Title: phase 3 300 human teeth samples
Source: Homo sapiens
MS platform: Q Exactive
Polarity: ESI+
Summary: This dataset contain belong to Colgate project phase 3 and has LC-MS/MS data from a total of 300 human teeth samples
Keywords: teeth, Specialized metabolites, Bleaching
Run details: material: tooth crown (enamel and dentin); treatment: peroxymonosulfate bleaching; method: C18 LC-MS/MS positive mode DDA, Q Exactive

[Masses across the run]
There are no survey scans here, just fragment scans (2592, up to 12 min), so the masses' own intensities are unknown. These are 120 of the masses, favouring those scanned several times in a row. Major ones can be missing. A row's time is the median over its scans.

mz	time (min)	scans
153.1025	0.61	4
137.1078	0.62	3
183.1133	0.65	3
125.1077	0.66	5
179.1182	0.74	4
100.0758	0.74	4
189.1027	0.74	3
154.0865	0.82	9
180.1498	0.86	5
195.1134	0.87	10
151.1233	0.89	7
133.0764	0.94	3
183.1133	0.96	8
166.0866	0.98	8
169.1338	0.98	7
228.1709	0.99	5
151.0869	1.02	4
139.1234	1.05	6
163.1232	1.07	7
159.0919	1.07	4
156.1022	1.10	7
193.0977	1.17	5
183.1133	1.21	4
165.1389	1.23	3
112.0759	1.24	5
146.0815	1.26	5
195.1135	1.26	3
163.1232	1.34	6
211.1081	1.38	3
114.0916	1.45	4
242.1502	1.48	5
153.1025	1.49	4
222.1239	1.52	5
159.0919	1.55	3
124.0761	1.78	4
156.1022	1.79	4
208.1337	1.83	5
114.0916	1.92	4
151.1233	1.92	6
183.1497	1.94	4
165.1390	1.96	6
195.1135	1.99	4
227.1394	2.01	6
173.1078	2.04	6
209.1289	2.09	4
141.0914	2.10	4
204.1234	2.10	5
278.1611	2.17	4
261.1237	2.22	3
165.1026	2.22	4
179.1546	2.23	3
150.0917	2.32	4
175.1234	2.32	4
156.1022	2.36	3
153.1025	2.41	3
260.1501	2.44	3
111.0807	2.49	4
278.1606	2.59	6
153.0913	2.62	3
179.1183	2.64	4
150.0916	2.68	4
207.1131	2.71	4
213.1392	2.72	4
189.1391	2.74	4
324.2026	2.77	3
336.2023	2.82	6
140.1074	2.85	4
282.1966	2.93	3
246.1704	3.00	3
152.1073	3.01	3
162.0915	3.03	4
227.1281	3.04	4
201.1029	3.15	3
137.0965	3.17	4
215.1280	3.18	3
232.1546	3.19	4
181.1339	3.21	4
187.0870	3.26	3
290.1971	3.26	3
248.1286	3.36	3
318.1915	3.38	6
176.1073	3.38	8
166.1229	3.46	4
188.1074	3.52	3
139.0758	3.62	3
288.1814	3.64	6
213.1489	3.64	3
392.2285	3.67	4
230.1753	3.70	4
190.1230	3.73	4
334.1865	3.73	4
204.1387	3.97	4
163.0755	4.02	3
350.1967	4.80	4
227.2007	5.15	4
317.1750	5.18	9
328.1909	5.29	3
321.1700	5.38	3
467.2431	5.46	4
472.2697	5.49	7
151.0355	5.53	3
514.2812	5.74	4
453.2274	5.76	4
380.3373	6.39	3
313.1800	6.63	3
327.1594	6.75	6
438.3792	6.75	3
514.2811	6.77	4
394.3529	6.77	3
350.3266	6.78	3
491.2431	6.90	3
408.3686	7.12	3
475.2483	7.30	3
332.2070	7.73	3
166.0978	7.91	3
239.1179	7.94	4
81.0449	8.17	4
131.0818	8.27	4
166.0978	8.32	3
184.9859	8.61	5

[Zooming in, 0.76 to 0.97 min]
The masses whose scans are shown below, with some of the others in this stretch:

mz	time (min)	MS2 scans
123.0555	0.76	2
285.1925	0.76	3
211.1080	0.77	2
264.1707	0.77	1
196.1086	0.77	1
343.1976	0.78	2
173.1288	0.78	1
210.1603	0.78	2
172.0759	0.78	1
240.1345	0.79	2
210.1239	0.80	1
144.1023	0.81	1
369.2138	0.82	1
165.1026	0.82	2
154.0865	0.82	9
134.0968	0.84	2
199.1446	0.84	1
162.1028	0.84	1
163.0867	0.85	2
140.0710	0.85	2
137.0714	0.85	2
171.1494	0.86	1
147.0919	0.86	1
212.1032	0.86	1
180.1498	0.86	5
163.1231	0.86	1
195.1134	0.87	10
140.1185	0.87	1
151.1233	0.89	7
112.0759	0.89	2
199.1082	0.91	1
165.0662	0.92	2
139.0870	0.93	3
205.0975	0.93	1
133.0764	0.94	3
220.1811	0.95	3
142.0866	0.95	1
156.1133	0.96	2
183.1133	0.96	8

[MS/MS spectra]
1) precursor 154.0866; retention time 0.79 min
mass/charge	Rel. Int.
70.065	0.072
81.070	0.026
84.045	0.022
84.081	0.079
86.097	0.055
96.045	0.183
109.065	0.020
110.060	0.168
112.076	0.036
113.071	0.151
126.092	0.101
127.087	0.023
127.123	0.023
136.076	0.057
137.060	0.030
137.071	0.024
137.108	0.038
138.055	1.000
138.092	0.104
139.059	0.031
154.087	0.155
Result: The ion is C8H12NO2+.
Peaks: 70.065: C4H8N+ | 84.081: C5H10N+ | 96.045: C5H6NO+ | 110.060: C6H8NO+ | 126.092: C7H12NO+ | 136.076: C8H10NO+ | 138.055: C7H8NO2+ | 154.087: C8H12NO2+ precursor

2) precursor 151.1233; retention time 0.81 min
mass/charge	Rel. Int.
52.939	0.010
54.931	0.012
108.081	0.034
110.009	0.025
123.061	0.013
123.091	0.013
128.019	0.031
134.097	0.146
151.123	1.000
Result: The ion is C9H15N2+.
Peaks: 108.081: C7H10N+ | 123.091: C7H11N2+ | 134.097: C9H12N+ | 151.123: C9H15N2+ precursor

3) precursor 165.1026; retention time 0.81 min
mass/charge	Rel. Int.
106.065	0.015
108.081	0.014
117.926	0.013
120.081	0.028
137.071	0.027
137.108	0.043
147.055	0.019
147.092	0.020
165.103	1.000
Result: The ion is C9H13N2O+. May be an in-source fragment.
Peaks: 106.065: C7H8N+ | 108.081: C7H10N+ | 120.081: C8H10N+ | 137.071: C7H9N2O+ | 137.108: C8H13N2+ | 147.092: C9H11N2+ | 165.103: C9H13N2O+ precursor

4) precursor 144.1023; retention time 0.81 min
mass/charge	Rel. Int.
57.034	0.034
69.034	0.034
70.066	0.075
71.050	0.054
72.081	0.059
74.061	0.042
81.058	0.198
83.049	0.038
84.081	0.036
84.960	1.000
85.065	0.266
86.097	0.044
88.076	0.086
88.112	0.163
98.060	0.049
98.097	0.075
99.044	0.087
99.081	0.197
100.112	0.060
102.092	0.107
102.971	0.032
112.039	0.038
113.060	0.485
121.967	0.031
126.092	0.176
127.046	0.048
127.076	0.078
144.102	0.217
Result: The ion is C7H14NO2+.
Peaks: 70.066: C4H8N+ | 71.050: C4H7O+ | 72.081: C4H10N+ | 74.061: C3H8NO+ | 85.065: C5H9O+ | 86.097: C5H12N+ | 88.076: C4H10NO+ | 88.112: C5H14N+ | 98.060: C5H8NO+ | 98.097: C6H12N+ | 99.044: C5H7O2+ | 99.081: C6H11O+ | 100.112: C6H14N+ | 102.092: C5H12NO+ | 113.060: C6H9O2+ | 126.092: C7H12NO+ | 127.076: C7H11O2+ | 144.102: C7H14NO2+ precursor

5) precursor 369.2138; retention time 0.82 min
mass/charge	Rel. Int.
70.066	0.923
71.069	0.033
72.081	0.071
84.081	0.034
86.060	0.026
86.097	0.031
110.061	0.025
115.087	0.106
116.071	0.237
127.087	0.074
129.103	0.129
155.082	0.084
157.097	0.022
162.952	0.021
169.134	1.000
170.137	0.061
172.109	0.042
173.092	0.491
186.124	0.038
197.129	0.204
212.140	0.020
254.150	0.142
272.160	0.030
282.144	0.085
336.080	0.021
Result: Likely Pro-Val-Gly-Pro, CC(C)C(NC(=O)C1CCCN1)C(=O)NCC(=O)N1CCCC1C(=O)O or a close isomer (C17H28N4O5, [M+H]+). Class: Polypeptides.
Peaks: 70.066: C4H8N+ | 72.081: C4H10N+ | 115.087: C5H11N2O+ | 116.071: C5H10NO2+ | 127.087: C6H11N2O+ | 129.103: C6H13N2O+ | 155.082: C7H11N2O2+ | 169.134: C9H17N2O+ | 172.109: C7H14N3O2+ | 173.092: C7H13N2O3+ | 197.129: C10H17N2O2+ | 254.150: C12H20N3O3+

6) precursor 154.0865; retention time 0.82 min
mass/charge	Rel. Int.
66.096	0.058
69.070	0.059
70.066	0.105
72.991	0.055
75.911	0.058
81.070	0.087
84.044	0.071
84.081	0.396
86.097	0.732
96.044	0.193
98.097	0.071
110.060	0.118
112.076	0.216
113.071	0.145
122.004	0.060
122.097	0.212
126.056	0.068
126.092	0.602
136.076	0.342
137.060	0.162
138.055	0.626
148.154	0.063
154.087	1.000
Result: The ion is C8H12NO2+.
Peaks: 69.070: C5H9+ | 70.066: C4H8N+ | 81.070: C6H9+ | 84.044: C4H6NO+ | 84.081: C5H10N+ | 96.044: C5H6NO+ | 98.097: C6H12N+ | 110.060: C6H8NO+ | 112.076: C6H10NO+ | 126.056: C6H8NO2+ | 126.092: C7H12NO+ | 136.076: C8H10NO+ | 137.060: C8H9O2+ | 138.055: C7H8NO2+ | 154.087: C8H12NO2+ precursor

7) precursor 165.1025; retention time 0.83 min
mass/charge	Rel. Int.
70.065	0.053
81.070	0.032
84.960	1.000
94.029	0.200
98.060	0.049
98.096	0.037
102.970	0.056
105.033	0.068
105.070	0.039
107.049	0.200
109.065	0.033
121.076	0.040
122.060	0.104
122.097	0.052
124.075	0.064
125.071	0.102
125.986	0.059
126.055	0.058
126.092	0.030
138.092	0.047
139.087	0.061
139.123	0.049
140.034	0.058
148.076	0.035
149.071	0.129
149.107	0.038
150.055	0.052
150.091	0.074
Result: Best ion formula, uncertain: C9H13N2O+. Much of the strong signal is not assigned to this ion.

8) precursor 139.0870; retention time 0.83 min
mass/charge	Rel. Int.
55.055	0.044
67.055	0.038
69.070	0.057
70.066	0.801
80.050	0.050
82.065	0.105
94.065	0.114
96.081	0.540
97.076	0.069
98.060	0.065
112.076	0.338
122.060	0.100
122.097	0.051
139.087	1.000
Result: The ion is C7H11N2O+.
Peaks: 55.055: C4H7+ | 67.055: C5H7+ | 69.070: C5H9+ | 70.066: C4H8N+ | 80.050: C5H6N+ | 82.065: C5H8N+ | 94.065: C6H8N+ | 96.081: C6H10N+ | 97.076: C5H9N2+ | 98.060: C5H8NO+ | 112.076: C6H10NO+ | 122.060: C7H8NO+ | 139.087: C7H11N2O+ precursor

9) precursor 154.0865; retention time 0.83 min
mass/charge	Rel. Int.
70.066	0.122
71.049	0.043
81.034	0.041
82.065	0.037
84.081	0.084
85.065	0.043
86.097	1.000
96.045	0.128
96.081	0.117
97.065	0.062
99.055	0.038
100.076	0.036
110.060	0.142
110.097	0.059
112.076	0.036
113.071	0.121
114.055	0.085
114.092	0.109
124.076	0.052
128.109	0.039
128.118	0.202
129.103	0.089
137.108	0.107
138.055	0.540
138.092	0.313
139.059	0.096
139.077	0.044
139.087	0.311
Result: The ion is C8H12NO2+.
Peaks: 70.066: C4H8N+ | 71.049: C4H7O+ | 81.034: C5H5O+ | 84.081: C5H10N+ | 85.065: C5H9O+ | 96.045: C5H6NO+ | 96.081: C6H10N+ | 97.065: C6H9O+ | 110.060: C6H8NO+ | 110.097: C7H12N+ | 114.055: C5H8NO2+ | 124.076: C7H10NO+ | 138.055: C7H8NO2+

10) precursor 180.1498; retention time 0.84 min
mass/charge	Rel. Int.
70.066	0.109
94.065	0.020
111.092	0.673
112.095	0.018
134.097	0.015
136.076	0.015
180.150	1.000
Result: The ion is C10H18N3+.
Peaks: 70.066: C4H8N+ | 111.092: C6H11N2+ | 180.150: C10H18N3+ precursor

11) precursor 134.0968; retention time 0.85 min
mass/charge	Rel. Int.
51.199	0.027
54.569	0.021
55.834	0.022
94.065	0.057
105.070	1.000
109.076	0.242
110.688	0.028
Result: The ion is C9H12N+. May be an in-source fragment.
Peaks: 94.065: C6H8N+ | 105.070: C8H9+

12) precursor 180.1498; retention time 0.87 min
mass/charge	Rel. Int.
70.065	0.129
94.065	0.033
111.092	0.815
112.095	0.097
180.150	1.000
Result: The ion is C10H18N3+.
Peaks: 70.065: C4H8N+ | 94.065: C6H8N+ | 111.092: C6H11N2+ | 180.150: C10H18N3+ precursor

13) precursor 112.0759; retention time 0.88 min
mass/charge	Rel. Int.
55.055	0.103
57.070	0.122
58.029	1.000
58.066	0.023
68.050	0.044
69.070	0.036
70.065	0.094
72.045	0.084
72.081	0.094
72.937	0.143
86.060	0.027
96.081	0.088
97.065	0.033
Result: The ion is C6H10NO+.
Peaks: 55.055: C4H7+ | 57.070: C4H9+ | 58.029: C2H4NO+ | 68.050: C4H6N+ | 70.065: C4H8N+ | 72.045: C3H6NO+

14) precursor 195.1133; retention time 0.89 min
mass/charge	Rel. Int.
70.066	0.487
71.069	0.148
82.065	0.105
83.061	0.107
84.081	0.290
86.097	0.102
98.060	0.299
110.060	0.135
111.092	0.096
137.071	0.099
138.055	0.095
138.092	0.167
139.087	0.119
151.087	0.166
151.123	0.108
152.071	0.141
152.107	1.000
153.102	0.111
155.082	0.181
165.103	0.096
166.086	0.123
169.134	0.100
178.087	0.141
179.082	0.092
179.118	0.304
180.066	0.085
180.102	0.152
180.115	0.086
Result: Best ion formula, uncertain: C10H15N2O2+.
Peaks: 70.066: C4H8N+ | 82.065: C5H8N+ | 83.061: C4H7N2+ | 84.081: C5H10N+ | 86.097: C5H12N+ | 98.060: C5H8NO+ | 110.060: C6H8NO+ | 111.092: C6H11N2+ | 137.071: C7H9N2O+ | 138.055: C7H8NO2+ | 138.092: C8H12NO+ | 139.087: C7H11N2O+ | 151.087: C8H11N2O+ | 151.123: C9H15N2+ | 152.071: C8H10NO2+ | 152.107: C9H14NO+ | 153.102: C8H13N2O+ | 155.082: C7H11N2O2+ | 165.103: C9H13N2O+ | 166.086: C9H12NO2+ | 178.087: C10H12NO2+ | 179.082: C9H11N2O2+

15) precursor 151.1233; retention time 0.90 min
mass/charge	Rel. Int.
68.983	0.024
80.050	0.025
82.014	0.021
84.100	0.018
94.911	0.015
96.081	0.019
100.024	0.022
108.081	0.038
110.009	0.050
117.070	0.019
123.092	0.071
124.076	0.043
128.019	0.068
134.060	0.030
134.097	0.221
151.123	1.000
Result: The ion is C9H15N2+.
Peaks: 80.050: C5H6N+ | 96.081: C6H10N+ | 108.081: C7H10N+ | 123.092: C7H11N2+ | 134.097: C9H12N+ | 151.123: C9H15N2+ precursor

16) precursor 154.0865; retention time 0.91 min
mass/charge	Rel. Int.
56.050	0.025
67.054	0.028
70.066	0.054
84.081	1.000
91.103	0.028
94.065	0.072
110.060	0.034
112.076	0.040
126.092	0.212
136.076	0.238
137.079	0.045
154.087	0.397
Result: The ion is C8H12NO2+.
Peaks: 70.066: C4H8N+ | 84.081: C5H10N+ | 94.065: C6H8N+ | 126.092: C7H12NO+ | 136.076: C8H10NO+ | 154.087: C8H12NO2+ precursor

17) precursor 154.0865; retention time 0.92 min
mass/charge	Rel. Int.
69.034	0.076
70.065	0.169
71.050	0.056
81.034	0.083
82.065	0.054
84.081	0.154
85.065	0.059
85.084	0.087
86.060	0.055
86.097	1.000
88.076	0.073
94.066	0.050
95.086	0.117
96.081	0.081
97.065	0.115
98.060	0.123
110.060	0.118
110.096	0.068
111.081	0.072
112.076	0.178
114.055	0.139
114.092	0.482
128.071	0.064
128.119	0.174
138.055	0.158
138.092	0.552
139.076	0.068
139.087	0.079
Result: The ion is C8H12NO2+.
Peaks: 69.034: C4H5O+ | 70.065: C4H8N+ | 71.050: C4H7O+ | 81.034: C5H5O+ | 82.065: C5H8N+ | 84.081: C5H10N+ | 85.065: C5H9O+ | 86.060: C4H8NO+ | 88.076: C4H10NO+ | 94.066: C6H8N+ | 95.086: C7H11+ | 96.081: C6H10N+ | 97.065: C6H9O+ | 98.060: C5H8NO+ | 110.060: C6H8NO+ | 110.096: C7H12N+ | 111.081: C7H11O+ | 112.076: C6H10NO+ | 114.055: C5H8NO2+ | 128.071: C6H10NO2+ | 138.055: C7H8NO2+

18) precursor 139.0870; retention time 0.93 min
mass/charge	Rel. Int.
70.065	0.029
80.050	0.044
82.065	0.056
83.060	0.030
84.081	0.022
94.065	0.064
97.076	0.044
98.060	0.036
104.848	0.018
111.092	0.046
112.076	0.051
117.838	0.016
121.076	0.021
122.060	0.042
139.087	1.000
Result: The ion is C7H11N2O+.
Peaks: 70.065: C4H8N+ | 80.050: C5H6N+ | 82.065: C5H8N+ | 83.060: C4H7N2+ | 84.081: C5H10N+ | 94.065: C6H8N+ | 97.076: C5H9N2+ | 98.060: C5H8NO+ | 111.092: C6H11N2+ | 112.076: C6H10NO+ | 121.076: C7H9N2+ | 122.060: C7H8NO+ | 139.087: C7H11N2O+ precursor

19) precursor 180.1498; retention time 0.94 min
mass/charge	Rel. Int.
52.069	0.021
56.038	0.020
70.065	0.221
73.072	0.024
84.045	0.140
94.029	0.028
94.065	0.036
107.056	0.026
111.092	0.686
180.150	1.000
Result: The ion is C10H18N3+.
Peaks: 70.065: C4H8N+ | 94.065: C6H8N+ | 111.092: C6H11N2+ | 180.150: C10H18N3+ precursor

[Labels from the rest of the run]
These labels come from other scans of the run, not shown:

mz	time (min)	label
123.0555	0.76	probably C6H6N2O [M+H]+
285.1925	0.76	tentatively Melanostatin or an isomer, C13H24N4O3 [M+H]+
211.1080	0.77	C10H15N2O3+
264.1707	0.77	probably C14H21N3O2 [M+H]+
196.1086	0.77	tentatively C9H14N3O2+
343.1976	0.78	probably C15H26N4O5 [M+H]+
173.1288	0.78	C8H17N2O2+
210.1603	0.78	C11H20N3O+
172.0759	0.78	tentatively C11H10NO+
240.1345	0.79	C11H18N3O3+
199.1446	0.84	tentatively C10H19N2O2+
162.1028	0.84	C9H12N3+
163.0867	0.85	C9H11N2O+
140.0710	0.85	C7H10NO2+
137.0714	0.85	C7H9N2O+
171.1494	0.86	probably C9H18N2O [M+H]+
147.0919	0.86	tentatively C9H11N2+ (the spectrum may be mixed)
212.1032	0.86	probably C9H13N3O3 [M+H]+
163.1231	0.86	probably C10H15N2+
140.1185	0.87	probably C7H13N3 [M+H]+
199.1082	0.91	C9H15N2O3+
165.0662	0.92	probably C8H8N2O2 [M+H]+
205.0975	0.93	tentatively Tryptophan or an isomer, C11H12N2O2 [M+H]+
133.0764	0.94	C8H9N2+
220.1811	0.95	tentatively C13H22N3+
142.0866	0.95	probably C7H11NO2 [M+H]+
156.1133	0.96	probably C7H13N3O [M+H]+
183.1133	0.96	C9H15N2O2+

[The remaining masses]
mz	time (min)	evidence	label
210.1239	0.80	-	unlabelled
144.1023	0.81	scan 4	C7H14NO2+
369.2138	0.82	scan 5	likely Pro-Val-Gly-Pro or an isomer, C17H28N4O5 [M+H]+
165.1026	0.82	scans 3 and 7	C9H13N2O+
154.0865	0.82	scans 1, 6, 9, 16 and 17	C8H12NO2+
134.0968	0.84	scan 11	C9H12N+
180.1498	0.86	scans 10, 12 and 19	C10H18N3+
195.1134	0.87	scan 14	tentatively C10H15N2O2+
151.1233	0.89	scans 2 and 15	C9H15N2+
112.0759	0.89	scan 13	C6H10NO+
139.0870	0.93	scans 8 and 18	C7H11N2O+